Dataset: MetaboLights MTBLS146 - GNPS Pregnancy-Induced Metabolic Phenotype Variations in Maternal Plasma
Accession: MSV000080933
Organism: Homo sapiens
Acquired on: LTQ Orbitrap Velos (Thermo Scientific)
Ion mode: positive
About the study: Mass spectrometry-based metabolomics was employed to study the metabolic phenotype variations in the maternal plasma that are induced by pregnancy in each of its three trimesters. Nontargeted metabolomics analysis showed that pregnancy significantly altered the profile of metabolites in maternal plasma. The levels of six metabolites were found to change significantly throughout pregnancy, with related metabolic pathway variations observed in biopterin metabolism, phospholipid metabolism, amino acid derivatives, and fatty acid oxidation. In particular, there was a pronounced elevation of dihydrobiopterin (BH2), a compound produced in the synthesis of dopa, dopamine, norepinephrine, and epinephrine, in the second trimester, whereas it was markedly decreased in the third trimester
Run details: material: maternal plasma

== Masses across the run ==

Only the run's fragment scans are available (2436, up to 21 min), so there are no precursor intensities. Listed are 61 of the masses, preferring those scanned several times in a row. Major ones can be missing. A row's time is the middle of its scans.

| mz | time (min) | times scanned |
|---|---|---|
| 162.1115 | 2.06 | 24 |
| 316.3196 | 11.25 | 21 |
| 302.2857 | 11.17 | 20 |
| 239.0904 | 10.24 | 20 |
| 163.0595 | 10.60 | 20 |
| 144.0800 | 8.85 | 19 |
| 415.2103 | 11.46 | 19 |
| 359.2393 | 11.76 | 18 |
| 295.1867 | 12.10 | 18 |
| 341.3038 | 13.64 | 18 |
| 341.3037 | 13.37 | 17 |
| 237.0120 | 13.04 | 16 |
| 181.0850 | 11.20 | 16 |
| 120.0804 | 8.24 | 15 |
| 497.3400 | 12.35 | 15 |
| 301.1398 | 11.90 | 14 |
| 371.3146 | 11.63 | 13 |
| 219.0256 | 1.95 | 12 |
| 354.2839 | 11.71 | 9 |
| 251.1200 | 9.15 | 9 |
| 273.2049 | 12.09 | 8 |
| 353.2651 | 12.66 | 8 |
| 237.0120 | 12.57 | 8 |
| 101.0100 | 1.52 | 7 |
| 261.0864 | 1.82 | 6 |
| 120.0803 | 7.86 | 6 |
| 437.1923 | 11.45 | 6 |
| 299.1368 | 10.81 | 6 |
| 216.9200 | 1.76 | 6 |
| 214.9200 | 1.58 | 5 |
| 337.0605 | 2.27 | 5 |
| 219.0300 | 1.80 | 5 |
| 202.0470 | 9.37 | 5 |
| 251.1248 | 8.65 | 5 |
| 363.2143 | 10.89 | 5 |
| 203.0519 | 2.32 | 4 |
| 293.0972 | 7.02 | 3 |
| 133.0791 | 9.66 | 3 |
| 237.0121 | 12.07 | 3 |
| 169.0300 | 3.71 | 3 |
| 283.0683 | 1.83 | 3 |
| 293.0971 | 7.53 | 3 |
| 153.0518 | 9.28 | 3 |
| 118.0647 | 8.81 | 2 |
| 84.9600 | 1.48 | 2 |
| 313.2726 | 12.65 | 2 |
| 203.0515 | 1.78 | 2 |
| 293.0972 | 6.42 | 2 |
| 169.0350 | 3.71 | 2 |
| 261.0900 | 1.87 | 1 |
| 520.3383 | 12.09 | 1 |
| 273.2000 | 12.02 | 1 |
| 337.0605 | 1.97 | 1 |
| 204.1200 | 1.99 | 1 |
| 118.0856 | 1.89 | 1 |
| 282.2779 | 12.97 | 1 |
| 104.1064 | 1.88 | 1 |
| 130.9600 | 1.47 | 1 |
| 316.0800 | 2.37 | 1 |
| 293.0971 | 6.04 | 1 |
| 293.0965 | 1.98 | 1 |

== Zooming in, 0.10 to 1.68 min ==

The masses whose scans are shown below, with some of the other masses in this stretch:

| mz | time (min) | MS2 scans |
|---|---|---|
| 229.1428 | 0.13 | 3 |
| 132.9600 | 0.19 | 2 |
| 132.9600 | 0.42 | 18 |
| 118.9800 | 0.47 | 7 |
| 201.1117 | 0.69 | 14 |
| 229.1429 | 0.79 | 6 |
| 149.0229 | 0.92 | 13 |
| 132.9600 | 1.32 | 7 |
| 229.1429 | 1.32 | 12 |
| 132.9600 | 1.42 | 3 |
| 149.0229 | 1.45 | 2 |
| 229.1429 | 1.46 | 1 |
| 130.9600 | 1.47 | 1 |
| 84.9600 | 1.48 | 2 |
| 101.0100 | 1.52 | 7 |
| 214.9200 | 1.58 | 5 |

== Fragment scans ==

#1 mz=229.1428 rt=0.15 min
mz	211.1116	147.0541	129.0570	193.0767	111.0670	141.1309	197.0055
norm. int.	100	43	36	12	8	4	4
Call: The ion is C12H21O4+. This scan alone may not settle the call. Some main peaks are unassigned, so the spectrum may be mixed.

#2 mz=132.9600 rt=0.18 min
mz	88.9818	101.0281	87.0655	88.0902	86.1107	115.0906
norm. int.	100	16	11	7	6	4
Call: Reads as inorganic or metal-containing ion. This scan alone may not settle the call.

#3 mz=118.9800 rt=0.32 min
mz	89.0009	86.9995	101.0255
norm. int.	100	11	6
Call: Reads as inorganic or metal-containing ion. This scan alone may not settle the call.

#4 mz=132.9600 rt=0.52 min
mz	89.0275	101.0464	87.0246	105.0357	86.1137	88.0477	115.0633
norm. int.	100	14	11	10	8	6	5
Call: Reads as inorganic or metal-containing ion. This scan alone may not settle the call.

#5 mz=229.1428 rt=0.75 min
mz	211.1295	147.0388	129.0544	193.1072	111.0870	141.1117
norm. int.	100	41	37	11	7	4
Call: The ion is C12H21O4+. This scan alone may not settle the call.

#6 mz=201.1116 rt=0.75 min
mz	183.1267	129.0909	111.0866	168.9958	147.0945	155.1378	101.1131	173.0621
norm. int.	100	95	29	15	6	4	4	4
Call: Best ion formula, uncertain: C10H17O4+. This scan alone may not settle the call. Some main peaks are unassigned, so the spectrum may be mixed.

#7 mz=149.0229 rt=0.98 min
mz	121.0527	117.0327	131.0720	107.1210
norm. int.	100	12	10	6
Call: Best ion formula, uncertain: C8H5O3+. This scan alone may not settle the call. Some main peaks are unassigned, so the spectrum may be mixed.

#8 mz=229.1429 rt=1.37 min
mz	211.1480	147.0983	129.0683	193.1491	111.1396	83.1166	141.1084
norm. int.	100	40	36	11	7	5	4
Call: Best ion formula, uncertain: C12H21O4+. This scan alone may not settle the call. Some main peaks are unassigned, so the spectrum may be mixed.

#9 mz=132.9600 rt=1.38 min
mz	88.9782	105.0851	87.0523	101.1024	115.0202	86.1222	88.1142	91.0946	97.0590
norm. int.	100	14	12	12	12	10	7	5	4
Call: Reads as inorganic or metal-containing ion. This scan alone may not settle the call.

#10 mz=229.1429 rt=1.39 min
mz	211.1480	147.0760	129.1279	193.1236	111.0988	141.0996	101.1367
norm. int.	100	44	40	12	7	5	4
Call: Best ion formula, uncertain: C12H21O4+. This scan alone may not settle the call. Some main peaks are unassigned, so the spectrum may be mixed.

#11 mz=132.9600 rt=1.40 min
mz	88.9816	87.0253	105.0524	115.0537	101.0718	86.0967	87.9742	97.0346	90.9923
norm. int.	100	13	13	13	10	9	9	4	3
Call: Reads as inorganic or metal-containing ion. This scan alone may not settle the call.

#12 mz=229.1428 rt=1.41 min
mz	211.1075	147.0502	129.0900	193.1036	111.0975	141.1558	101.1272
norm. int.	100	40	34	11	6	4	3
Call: Best ion formula, uncertain: C12H21O4+. This scan alone may not settle the call. Some main peaks are unassigned, so the spectrum may be mixed.

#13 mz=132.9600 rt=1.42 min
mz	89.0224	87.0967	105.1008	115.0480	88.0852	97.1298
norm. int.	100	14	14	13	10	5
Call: Reads as inorganic or metal-containing ion. This scan alone may not settle the call.

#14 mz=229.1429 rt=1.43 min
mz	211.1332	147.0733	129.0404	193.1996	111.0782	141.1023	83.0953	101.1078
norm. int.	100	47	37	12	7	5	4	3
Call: Best ion formula, uncertain: C12H21O4+. This scan alone may not settle the call.
Peak assignments: 211.1332: C12H19O3+ loss of H2O

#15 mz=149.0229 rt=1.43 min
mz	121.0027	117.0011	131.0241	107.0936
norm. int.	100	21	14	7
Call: Best ion formula, uncertain: C8H5O3+. This scan alone may not settle the call. Some main peaks are unassigned, so the spectrum may be mixed.

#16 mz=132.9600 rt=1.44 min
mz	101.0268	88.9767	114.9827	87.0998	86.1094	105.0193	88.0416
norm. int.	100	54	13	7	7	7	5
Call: Reads as inorganic or metal-containing ion. This scan alone may not settle the call.

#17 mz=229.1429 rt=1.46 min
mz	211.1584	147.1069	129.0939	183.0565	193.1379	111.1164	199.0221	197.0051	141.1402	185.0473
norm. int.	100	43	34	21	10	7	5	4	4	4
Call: Best ion formula, uncertain: C12H21O4+. This scan alone may not settle the call. Some main peaks are unassigned, so the spectrum may be mixed.

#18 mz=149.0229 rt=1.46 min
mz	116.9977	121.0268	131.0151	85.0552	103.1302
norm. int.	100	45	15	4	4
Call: Best ion formula, uncertain: C8H5O3+. This scan alone may not settle the call.

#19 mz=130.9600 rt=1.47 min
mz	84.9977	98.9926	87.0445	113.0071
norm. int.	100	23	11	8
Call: Reads as inorganic or metal-containing ion. This scan alone may not settle the call.

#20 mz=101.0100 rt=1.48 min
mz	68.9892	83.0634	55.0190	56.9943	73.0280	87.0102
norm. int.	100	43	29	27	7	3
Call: Reads as inorganic or metal-containing ion. This scan alone may not settle the call.

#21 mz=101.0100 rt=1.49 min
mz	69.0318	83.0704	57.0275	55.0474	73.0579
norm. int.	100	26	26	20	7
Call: Reads as inorganic or metal-containing ion. This scan alone may not settle the call.

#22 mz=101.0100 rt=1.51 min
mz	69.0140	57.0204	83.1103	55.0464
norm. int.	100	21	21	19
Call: Reads as inorganic or metal-containing ion. This scan alone may not settle the call.

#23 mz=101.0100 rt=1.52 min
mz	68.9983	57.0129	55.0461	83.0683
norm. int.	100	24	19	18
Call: Reads as inorganic or metal-containing ion. This scan alone may not settle the call.

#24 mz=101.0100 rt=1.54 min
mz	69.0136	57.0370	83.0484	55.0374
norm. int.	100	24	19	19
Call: Reads as inorganic or metal-containing ion. This scan alone may not settle the call.

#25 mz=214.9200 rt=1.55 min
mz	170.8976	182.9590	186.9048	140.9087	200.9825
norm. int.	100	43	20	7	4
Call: Reads as inorganic or metal-containing ion.

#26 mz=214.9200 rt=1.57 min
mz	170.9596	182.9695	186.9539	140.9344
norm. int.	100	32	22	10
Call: Reads as inorganic or metal-containing ion. This scan alone may not settle the call.

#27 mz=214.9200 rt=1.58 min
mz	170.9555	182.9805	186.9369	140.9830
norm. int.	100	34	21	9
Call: Reads as inorganic or metal-containing ion. This scan alone may not settle the call.

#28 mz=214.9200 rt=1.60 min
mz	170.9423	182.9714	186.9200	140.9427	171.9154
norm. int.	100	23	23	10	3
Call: Reads as inorganic or metal-containing ion. This scan alone may not settle the call.

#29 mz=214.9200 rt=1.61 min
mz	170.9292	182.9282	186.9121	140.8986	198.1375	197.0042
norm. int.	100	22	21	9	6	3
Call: Reads as inorganic or metal-containing ion.

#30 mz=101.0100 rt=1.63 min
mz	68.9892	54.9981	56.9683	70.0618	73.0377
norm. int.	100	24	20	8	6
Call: Reads as inorganic or metal-containing ion. This scan alone may not settle the call.

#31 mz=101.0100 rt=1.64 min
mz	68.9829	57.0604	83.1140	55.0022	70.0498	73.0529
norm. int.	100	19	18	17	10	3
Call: Reads as inorganic or metal-containing ion. This scan alone may not settle the call.

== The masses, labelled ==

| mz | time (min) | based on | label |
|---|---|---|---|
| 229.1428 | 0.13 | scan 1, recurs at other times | probably C12H21O4+ (the spectrum may be mixed) (perhaps background, or a peak's tail) |
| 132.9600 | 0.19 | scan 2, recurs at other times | probably an inorganic or metal-containing ion (perhaps background, or a peak's tail) |
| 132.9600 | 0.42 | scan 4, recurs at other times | probably an inorganic or metal-containing ion (perhaps background, or a peak's tail) |
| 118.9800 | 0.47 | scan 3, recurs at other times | probably an inorganic or metal-containing ion (perhaps background, or a peak's tail) |
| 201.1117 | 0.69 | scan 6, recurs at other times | tentatively C10H17O4+ (the spectrum may be mixed) (perhaps background, or a peak's tail) |
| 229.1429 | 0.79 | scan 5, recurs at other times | probably C12H21O4+ (perhaps background, or a peak's tail) |
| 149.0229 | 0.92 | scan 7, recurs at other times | tentatively C8H5O3+ (the spectrum may be mixed) (perhaps background, or a peak's tail) |
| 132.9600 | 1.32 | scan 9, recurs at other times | probably an inorganic or metal-containing ion (perhaps background, or a peak's tail) |
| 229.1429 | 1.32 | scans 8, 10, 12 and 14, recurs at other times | tentatively C12H21O4+ (the spectrum may be mixed) (perhaps background, or a peak's tail) |
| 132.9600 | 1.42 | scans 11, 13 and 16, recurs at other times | probably an inorganic or metal-containing ion (perhaps background, or a peak's tail) |
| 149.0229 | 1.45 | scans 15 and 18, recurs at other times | tentatively C8H5O3+ (the spectrum may be mixed) (perhaps background, or a peak's tail) |
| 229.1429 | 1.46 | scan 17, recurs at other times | tentatively C12H21O4+ (the spectrum may be mixed) (perhaps background, or a peak's tail) |
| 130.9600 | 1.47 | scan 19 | probably an inorganic or metal-containing ion |
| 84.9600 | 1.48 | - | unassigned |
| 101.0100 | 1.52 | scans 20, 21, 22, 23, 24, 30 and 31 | probably an inorganic or metal-containing ion |
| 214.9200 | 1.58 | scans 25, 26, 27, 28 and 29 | probably an inorganic or metal-containing ion |